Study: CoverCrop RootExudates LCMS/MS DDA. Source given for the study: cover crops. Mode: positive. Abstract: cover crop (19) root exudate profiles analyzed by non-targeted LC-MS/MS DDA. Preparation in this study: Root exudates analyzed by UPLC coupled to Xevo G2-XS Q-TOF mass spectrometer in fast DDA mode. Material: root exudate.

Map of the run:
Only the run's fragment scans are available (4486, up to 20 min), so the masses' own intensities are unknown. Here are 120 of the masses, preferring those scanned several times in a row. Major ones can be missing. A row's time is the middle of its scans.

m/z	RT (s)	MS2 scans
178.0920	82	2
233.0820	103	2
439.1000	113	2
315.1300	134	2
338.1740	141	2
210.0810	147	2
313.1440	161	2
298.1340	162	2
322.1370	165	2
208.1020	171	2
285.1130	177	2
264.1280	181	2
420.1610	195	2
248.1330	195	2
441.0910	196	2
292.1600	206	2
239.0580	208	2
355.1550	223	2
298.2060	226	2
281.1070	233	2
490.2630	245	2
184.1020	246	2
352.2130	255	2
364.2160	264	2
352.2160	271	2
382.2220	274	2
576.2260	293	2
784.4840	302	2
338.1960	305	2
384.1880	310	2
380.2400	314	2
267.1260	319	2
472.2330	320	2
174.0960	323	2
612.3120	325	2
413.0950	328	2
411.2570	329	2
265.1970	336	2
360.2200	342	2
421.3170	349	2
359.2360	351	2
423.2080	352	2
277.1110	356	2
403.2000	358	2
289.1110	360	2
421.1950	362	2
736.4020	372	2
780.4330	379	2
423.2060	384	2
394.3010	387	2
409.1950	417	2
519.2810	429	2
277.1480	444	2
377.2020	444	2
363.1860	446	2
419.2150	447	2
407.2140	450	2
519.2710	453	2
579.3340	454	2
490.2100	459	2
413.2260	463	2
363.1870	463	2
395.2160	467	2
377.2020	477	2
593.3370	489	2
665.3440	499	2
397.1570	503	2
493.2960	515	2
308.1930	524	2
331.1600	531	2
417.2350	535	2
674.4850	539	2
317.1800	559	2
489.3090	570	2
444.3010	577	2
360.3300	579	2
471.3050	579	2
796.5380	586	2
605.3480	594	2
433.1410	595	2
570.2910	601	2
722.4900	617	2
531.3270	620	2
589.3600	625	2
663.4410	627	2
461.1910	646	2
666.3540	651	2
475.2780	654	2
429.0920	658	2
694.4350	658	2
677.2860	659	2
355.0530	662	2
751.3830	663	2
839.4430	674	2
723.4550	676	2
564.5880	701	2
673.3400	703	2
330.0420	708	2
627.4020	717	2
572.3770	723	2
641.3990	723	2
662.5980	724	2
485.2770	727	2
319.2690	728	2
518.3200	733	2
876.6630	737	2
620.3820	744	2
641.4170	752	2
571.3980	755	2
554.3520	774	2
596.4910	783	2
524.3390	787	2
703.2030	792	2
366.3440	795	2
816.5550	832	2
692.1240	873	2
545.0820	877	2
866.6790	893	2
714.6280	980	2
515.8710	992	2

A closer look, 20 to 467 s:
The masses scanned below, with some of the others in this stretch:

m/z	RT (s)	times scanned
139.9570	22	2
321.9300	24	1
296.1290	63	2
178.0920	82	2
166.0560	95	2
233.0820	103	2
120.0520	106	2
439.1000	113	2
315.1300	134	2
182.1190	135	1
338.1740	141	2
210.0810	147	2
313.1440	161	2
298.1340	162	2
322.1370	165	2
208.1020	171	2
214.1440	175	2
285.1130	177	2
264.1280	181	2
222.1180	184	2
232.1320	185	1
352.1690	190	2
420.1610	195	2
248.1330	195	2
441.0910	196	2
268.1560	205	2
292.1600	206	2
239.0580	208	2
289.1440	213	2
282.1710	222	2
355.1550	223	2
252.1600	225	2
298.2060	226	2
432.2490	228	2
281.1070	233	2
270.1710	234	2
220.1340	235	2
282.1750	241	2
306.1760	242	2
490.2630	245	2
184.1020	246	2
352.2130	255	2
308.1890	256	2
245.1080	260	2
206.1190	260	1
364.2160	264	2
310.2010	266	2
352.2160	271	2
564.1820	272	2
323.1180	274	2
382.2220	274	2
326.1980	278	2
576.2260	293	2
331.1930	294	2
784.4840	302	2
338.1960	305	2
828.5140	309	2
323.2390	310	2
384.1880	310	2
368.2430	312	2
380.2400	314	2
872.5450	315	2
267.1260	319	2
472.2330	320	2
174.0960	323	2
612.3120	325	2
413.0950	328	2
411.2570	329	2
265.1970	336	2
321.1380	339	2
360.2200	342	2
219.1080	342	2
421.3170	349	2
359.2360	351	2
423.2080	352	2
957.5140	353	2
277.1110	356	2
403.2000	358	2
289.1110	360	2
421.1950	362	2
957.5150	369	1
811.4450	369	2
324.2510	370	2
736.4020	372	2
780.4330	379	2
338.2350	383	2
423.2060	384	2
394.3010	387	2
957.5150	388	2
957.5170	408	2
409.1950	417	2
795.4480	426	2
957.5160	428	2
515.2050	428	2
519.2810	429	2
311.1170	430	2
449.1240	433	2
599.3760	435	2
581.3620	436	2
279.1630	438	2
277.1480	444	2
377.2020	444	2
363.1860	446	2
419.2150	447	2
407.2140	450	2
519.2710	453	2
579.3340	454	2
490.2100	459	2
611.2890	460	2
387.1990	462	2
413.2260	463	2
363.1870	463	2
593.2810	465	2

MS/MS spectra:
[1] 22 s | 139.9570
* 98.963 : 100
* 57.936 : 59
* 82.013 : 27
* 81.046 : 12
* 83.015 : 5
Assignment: Likely inorganic or metal-containing ion.

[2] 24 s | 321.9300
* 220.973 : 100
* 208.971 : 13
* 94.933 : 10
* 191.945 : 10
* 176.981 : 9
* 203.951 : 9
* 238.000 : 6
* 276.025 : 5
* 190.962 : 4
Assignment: Likely inorganic or metal-containing ion.

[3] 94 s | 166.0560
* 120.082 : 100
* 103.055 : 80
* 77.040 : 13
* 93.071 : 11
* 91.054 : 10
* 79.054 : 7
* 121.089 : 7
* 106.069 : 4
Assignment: Tentative composition C5H12NO3S+. Some main peaks are unassigned, so the spectrum may be mixed.

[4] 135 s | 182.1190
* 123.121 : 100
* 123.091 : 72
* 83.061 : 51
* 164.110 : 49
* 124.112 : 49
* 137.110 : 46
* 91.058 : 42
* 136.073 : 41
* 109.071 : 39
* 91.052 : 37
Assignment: Tentative composition C10H16NO2+. Some main peaks are unassigned, so the spectrum may be mixed.

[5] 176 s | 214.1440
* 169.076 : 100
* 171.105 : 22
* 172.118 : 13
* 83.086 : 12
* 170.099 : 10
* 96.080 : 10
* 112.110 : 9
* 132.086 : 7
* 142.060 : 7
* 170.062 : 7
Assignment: Tentative composition C11H20NO3+. The call may need more than this one scan. Some main peaks are unassigned, so the spectrum may be mixed.

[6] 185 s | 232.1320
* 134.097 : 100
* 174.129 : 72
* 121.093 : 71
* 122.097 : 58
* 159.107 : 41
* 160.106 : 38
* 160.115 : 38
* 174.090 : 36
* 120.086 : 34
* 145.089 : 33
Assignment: Tentative composition C14H18NO2+. Some main peaks are unassigned, so the spectrum may be mixed.

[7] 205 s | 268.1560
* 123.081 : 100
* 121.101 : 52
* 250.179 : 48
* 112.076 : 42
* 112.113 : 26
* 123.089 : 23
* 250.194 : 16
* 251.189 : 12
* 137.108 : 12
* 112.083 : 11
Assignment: Tentative composition C14H22NO4+.
Fragment ions:
  m/z 112.076 C6H10NO+
  m/z 112.113 C7H14N+
  m/z 121.101 C9H13+
  m/z 123.081 C8H11O+

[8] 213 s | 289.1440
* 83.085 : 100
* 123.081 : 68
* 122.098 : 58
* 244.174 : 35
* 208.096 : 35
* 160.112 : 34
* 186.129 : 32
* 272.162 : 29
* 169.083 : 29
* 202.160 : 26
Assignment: Tentative composition C17H21O4+. Some main peaks are unassigned, so the spectrum may be mixed.

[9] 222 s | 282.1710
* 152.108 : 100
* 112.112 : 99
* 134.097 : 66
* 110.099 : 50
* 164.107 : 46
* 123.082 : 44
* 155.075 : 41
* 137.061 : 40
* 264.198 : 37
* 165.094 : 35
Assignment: Tentative composition C15H24NO4+.

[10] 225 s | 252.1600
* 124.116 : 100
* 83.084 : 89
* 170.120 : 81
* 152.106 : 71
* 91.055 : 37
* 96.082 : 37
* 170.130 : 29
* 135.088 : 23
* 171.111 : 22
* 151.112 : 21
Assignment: Tentative composition C14H22NO3+.
Fragment ions:
  m/z 83.084 C6H11+
  m/z 91.055 C7H7+
  m/z 96.082 C6H10N+
  m/z 151.112 C10H15O+
  m/z 152.106 C9H14NO+

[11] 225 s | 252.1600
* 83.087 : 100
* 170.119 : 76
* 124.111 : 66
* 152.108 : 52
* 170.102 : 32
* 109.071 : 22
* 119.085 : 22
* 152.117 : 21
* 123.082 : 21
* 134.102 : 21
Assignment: Tentative composition C14H22NO3+. Some main peaks are unassigned, so the spectrum may be mixed.

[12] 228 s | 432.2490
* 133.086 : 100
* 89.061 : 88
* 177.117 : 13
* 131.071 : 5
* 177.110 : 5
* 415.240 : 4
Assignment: Tentative composition C17H38NO11+.
Fragment ions:
  m/z 89.061 C4H9O2+
  m/z 131.071 C6H11O3+
  m/z 133.086 C6H13O3+
Ranked candidates for C17H34O11 [M+NH4]+:
  O=C(O)OCCOCCOCCOCCOCCOCCOCCOCCO: 0.49
  not listed: 0.51

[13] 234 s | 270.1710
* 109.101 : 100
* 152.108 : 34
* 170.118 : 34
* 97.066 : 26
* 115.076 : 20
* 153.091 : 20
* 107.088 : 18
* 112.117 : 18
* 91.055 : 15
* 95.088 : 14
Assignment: Tentative composition C14H24NO4+.
Fragment ions:
  m/z 91.055 C7H7+
  m/z 97.066 C6H9O+
  m/z 109.101 C8H13+
  m/z 115.076 C6H11O2+
  m/z 152.108 C9H14NO+
  m/z 153.091 C9H13O2+
  m/z 170.118 C9H16NO2+

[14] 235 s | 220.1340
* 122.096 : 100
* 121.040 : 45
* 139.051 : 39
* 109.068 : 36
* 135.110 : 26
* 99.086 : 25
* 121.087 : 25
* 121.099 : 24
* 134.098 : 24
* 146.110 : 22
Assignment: Tentative composition C13H18NO2+. Some main peaks are unassigned, so the spectrum may be mixed.

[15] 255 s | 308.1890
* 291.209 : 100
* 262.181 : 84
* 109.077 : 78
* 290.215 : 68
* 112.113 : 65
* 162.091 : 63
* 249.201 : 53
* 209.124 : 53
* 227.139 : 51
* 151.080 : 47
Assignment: Tentative composition C17H26NO4+. This scan alone may not settle the call. Some main peaks are unassigned, so the spectrum may be mixed.

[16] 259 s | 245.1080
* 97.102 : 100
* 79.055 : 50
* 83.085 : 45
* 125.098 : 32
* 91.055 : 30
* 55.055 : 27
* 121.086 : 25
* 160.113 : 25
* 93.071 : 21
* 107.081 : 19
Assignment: Tentative composition C9H17N4O2S+. This scan alone may not settle the call.
Fragment ions:
  m/z 55.055 C4H7+
  m/z 79.055 C6H7+
  m/z 83.085 C6H11+
  m/z 91.055 C7H7+
  m/z 93.071 C7H9+
  m/z 97.102 C7H13+
  m/z 107.081 C3H11N2O2+
Ranked candidates for C9H16N4O2S [M+H]+:
  8-(5-sulfanylidene-2H-tetrazol-1-yl)octanoic acid, O=C(O)CCCCCCCn1[nH]nnc1=S: 0.24
  not listed: 0.76

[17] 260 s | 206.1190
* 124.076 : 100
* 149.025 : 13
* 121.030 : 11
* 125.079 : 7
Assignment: Tentative composition C12H16NO2+.
Fragment ions:
  m/z 121.030 C7H5O2+ loss of C5H11N
  m/z 124.076 C7H10NO+ loss of C5H6O

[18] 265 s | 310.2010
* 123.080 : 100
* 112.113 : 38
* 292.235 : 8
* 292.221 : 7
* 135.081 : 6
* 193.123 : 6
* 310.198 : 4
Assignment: Tentative composition C17H28NO4+. This scan alone may not settle the call.
Fragment ions:
  m/z 112.113 C7H14N+
  m/z 123.080 C8H11O+
  m/z 135.081 C9H11O+
  m/z 193.123 C12H17O2+
  m/z 310.198 precursor

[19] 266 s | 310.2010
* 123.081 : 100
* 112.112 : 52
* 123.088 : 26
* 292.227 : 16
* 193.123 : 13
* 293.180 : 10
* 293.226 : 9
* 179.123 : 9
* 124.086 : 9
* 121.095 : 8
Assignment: Tentative composition C17H28NO4+.
Fragment ions:
  m/z 112.112 C7H14N+
  m/z 123.081 C8H11O+
  m/z 193.123 C12H17O2+

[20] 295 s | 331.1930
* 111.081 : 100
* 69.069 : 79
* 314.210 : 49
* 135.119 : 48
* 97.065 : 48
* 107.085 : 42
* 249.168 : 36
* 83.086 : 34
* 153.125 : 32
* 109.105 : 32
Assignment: Tentative composition C20H27O4+. Some main peaks are unassigned, so the spectrum may be mixed.

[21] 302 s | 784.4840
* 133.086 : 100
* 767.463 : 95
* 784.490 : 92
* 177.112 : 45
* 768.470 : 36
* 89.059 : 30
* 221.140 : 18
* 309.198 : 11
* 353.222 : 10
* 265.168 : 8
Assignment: Likely formula C34H70O18 ([M+NH4]+, ion C34H74NO18+). Class: Organooxygen compounds.
Fragment ions:
  m/z 89.059 C4H9O2+
  m/z 133.086 C6H13O3+
  m/z 177.112 C8H17O4+
  m/z 221.140 C10H21O5+
  m/z 767.463 C34H71O18+ loss of NH3
  m/z 784.490 precursor

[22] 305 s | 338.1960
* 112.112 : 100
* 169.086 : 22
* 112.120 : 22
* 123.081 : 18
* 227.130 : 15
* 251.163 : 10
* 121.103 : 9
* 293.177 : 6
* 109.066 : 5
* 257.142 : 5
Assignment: Tentative composition C18H28NO5+. The call may need more than this one scan.
Fragment ions:
  m/z 109.066 C7H9O+
  m/z 112.112 C7H14N+
  m/z 123.081 C8H11O+
  m/z 169.086 C9H13O3+
  m/z 251.163 C15H23O3+ loss of C3H5NO2
  m/z 293.177 C17H25O4+ loss of CH3NO

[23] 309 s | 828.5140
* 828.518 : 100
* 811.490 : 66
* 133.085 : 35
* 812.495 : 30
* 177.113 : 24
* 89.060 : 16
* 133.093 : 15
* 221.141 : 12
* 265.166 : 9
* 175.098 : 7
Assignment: [M+NH4]+ of C36H74O19; best candidate, uncertain: OCCOCCOCCOCCOCCOCCOCCOCCOCCOCCOCCOCCOCCOCCOCCOCCOCCOCCO.
Fragment ions:
  m/z 89.060 C4H9O2+
  m/z 133.085 C6H13O3+
  m/z 177.113 C8H17O4+
  m/z 265.166 C12H25O6+
  m/z 811.490 C36H75O19+ loss of NH3
  m/z 828.518 precursor
Ranked candidates for C36H74O19 [M+NH4]+:
  OCCOCCOCCOCCOCCOCCOCCOCCOCCOCCOCCOCCOCCOCCOCCOCCOCCOCCO: 0.51
  not listed: 0.49

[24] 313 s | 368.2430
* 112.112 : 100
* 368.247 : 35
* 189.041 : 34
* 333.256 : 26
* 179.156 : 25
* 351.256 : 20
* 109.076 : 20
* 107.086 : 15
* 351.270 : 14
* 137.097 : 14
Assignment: Tentative composition C20H34NO5+.

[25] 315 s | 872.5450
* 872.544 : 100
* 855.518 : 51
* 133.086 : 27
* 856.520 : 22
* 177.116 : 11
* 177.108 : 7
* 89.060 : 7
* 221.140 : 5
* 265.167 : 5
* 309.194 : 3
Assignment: Tentative composition C38H82NO20+.
Fragment ions:
  m/z 89.060 C4H9O2+
  m/z 133.086 C6H13O3+
  m/z 855.518 C38H79O20+ loss of NH3
  m/z 872.544 precursor

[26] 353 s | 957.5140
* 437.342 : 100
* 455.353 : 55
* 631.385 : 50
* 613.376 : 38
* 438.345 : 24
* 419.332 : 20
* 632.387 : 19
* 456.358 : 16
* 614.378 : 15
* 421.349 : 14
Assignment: Likely formula C48H76O19 ([M+H]+, ion C48H77O19+).
Fragment ions:
  m/z 419.332 C30H43O+
  m/z 437.342 C30H45O2+
  m/z 455.353 C30H47O3+

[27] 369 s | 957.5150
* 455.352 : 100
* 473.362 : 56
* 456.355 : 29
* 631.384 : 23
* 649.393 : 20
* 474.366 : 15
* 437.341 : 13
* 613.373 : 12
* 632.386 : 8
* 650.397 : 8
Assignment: Likely formula C48H76O19 ([M+H]+, ion C48H77O19+). This scan alone may not settle the call.
Fragment ions:
  m/z 437.341 C30H45O2+
  m/z 455.352 C30H47O3+
  m/z 473.362 C30H49O4+
  m/z 613.373 C36H53O8+
  m/z 649.393 C36H57O10+

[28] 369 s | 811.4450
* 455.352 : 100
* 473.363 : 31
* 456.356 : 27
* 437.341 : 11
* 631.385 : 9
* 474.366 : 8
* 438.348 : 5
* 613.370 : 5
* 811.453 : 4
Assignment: Likely formula C42H66O15 ([M+H]+, ion C42H67O15+).
Fragment ions:
  m/z 437.341 C30H45O2+
  m/z 455.352 C30H47O3+
  m/z 473.363 C30H49O4+
  m/z 613.370 C36H53O8+
  m/z 631.385 C36H55O9+
  m/z 811.453 precursor

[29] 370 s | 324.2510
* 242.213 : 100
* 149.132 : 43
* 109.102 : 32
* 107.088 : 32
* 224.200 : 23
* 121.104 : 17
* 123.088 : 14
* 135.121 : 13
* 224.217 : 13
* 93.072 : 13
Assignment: Tentative composition C19H34NO3+.
Fragment ions:
  m/z 109.102 C8H13+
  m/z 149.132 C11H17+
  m/z 224.200 C14H26NO+
  m/z 242.213 C14H28NO2+ loss of C5H6O

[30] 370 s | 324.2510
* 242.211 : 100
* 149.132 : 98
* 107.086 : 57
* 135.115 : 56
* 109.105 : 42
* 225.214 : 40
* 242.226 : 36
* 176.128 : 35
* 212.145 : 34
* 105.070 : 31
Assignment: Tentative composition C19H34NO3+. This scan alone may not settle the call. Some main peaks are unassigned, so the spectrum may be mixed.

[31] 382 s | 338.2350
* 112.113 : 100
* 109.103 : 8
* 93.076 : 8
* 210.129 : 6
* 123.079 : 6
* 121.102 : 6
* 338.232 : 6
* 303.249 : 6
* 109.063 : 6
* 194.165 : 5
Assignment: Likely formula C19H31NO4 ([M+H]+, ion C19H32NO4+).
Fragment ions:
  m/z 112.113 C7H14N+
  m/z 121.102 C9H13+
  m/z 338.232 precursor
Ranked candidates for C19H31NO4 [M+H]+:
  COc1ccccc1OCCOCCCOCCN1CCCCC1 (in silico): 0.11
  not listed: 0.89

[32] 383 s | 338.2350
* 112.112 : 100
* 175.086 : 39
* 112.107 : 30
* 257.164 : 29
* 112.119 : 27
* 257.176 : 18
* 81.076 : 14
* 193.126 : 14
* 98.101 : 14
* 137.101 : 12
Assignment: Tentative composition C19H32NO4+. This scan alone may not settle the call.

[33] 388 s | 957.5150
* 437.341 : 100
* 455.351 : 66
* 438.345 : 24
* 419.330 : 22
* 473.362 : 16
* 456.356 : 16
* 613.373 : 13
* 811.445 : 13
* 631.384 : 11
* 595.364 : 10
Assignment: Likely formula C48H76O19 ([M+H]+, ion C48H77O19+).
Fragment ions:
  m/z 419.330 C30H43O+
  m/z 437.341 C30H45O2+
  m/z 455.351 C30H47O3+
  m/z 473.362 C30H49O4+
  m/z 811.445 C42H67O15+

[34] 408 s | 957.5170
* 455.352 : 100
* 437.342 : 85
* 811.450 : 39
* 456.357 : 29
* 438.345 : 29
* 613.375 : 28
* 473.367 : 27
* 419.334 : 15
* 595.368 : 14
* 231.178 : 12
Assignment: Likely formula C48H76O19 ([M+H]+, ion C48H77O19+).
Fragment ions:
  m/z 437.342 C30H45O2+
  m/z 455.352 C30H47O3+
  m/z 473.367 C30H49O4+
  m/z 811.450 C42H67O15+

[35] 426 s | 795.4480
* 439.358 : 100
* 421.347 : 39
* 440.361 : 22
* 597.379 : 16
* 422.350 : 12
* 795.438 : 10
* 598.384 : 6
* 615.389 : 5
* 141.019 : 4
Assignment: Likely CC1(C)CC(=O)C2(C)CCC3(C)C(=CCC4C5(C)CCC(OC6OC(C(=O)O)C(O)C(O)C6OC6OC(CO)C(O)C(O)C6O)C(C)(CO)C5CCC43C)C2C1 or a close isomer (C42H66O14, [M+H]+).
Fragment ions:
  m/z 141.019 C6H5O4+
  m/z 421.347 C30H45O+
  m/z 439.358 C30H47O2+
  m/z 615.389 C36H55O8+

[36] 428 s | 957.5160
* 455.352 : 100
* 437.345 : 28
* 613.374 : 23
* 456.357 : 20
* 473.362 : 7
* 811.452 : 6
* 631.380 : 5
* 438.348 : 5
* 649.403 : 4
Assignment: Likely formula C48H76O19 ([M+H]+, ion C48H77O19+).
Fragment ions:
  m/z 455.352 C30H47O3+
  m/z 473.362 C30H49O4+
  m/z 631.380 C36H55O9+
  m/z 649.403 C29H61O15+
  m/z 811.452 C42H67O15+

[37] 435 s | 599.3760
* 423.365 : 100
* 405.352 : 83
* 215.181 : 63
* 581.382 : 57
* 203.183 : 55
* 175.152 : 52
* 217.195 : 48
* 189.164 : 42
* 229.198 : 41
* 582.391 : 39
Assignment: Tentative composition C36H55O5S+.
Fragment ions:
  m/z 175.152 C10H23S+
  m/z 189.164 C14H21+
  m/z 203.183 C12H27S+
  m/z 217.195 C16H25+
  m/z 229.198 C14H29S+

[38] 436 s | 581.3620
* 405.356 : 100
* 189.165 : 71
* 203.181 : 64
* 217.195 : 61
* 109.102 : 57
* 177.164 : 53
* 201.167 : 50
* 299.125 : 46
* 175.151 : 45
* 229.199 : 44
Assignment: Tentative composition C31H53N2O6S+.
Fragment ions:
  m/z 109.102 C8H13+
  m/z 175.151 C10H23S+
  m/z 177.164 C13H21+
  m/z 189.165 C14H21+
  m/z 201.167 C12H25S+
  m/z 217.195 C16H25+
  m/z 229.199 C14H29S+

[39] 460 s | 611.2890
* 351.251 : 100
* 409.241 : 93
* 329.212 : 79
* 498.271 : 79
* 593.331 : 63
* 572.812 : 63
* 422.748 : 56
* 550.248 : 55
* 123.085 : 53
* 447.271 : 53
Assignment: Tentative composition C32H43N4O6S+. Another ion of the same compound would help confirm this.

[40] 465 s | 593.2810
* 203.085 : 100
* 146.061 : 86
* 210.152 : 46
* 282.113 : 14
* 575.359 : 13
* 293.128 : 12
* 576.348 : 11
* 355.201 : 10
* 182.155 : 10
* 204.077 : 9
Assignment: Tentative composition C32H41N4O5S+.
Fragment ions:
  m/z 146.061 C9H8NO+
  m/z 182.155 C11H20NO+
  m/z 204.077 C10H10N3O2+

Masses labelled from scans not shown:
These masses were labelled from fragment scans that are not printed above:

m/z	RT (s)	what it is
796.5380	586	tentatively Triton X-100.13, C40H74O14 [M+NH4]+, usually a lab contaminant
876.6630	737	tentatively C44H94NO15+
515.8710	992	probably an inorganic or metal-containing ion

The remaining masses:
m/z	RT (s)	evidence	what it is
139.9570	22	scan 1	probably an inorganic or metal-containing ion
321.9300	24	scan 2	probably an inorganic or metal-containing ion
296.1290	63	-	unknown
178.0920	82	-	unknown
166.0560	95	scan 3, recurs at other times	tentatively C5H12NO3S+ (the spectrum may be mixed) (perhaps background, or a peak's tail)
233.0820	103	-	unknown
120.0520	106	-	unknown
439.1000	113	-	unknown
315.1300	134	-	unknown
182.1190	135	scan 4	tentatively C10H16NO2+ (the spectrum may be mixed)
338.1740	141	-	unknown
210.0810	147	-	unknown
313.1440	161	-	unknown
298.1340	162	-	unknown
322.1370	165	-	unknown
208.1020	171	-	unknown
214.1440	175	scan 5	tentatively C11H20NO3+ (the spectrum may be mixed)
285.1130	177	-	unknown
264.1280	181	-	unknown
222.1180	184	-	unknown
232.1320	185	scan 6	tentatively C14H18NO2+ (the spectrum may be mixed)
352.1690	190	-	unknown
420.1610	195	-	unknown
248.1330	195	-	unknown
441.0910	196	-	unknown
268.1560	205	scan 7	tentatively C14H22NO4+
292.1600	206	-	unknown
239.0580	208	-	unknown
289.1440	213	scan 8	tentatively C17H21O4+ (the spectrum may be mixed)
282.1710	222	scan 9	tentatively C15H24NO4+
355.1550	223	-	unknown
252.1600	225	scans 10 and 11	tentatively C14H22NO3+
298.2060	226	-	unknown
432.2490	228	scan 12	tentatively C17H38NO11+
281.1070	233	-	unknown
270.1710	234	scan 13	tentatively C14H24NO4+
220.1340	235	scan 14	tentatively C13H18NO2+ (the spectrum may be mixed)
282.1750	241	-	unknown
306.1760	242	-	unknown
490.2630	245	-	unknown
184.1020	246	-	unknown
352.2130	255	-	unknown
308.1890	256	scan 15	tentatively C17H26NO4+ (the spectrum may be mixed)
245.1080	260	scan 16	tentatively C9H17N4O2S+
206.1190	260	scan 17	tentatively C12H16NO2+
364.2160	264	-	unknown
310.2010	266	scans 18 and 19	tentatively C17H28NO4+
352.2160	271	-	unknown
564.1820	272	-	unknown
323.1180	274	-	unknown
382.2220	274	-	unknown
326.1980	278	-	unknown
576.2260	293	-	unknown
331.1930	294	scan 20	tentatively C20H27O4+ (the spectrum may be mixed)
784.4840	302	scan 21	probably C34H70O18 [M+NH4]+
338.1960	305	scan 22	tentatively C18H28NO5+
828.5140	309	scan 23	tentatively OCCOCCOCCOCCOCCOCCOCCOCCOCCOCCOCCOCCOCCOCCOCCOCCOCCOCCO, C36H74O19 [M+NH4]+, usually a lab contaminant
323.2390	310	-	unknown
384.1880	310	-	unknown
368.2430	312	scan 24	tentatively C20H34NO5+
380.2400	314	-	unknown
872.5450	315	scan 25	tentatively C38H82NO20+
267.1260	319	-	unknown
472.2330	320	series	probably an ethoxylated polymer, one of a series with steps of C2H4O
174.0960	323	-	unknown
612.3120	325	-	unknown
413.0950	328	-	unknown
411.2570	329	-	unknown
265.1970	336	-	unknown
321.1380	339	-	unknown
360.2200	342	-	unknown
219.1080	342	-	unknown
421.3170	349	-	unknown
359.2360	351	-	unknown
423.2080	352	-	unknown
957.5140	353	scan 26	probably C48H76O19 [M+H]+
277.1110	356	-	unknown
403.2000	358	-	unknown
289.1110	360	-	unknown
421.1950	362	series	probably an ethoxylated polymer, one of a series with steps of C2H4O
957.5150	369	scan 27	probably C48H76O19 [M+H]+
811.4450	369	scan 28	probably C42H66O15 [M+H]+
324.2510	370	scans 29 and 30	tentatively C19H34NO3+
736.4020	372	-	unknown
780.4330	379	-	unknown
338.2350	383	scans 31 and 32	probably C19H31NO4 [M+H]+
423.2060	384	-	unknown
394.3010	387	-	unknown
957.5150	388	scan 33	probably C48H76O19 [M+H]+
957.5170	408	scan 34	probably C48H76O19 [M+H]+
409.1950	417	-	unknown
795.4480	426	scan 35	likely CC1(C)CC(=O)C2(C)CCC3(C)C(=CCC4C5(C)CCC(OC6OC(C(=O)O)C(O)C(O)C6OC6OC(CO)C(O)C(O)C6O)C(C)(CO)C5CCC43C)C2C1 or an isomer, C42H66O14 [M+H]+
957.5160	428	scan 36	probably C48H76O19 [M+H]+
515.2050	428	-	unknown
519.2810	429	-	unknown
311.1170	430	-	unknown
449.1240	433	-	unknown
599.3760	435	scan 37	tentatively C36H55O5S+
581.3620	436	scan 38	tentatively C31H53N2O6S+
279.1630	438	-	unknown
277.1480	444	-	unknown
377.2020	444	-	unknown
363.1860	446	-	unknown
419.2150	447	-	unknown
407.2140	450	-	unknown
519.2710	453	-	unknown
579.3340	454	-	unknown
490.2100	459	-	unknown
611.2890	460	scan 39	tentatively C32H43N4O6S+
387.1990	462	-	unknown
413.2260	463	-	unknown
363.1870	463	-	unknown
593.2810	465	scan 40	tentatively C32H41N4O5S+
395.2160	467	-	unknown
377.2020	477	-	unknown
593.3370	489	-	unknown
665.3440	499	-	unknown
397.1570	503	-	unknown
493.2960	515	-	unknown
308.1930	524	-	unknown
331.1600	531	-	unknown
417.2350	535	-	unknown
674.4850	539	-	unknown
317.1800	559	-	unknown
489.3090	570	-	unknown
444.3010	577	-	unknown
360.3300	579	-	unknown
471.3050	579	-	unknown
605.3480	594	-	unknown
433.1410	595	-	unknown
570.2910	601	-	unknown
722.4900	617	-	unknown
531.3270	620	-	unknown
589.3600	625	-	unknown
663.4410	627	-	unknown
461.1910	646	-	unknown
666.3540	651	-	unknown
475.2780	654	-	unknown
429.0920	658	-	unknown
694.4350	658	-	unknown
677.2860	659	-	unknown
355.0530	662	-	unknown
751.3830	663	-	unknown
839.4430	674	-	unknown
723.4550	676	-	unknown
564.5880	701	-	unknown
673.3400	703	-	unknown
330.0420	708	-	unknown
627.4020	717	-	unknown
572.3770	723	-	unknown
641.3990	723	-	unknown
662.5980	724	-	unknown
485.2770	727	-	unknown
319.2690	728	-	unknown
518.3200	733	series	probably an ethoxylated polymer, one of a series with steps of C2H4O
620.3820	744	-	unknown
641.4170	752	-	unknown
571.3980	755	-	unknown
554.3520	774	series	probably an ethoxylated polymer, one of a series with steps of C2H4O
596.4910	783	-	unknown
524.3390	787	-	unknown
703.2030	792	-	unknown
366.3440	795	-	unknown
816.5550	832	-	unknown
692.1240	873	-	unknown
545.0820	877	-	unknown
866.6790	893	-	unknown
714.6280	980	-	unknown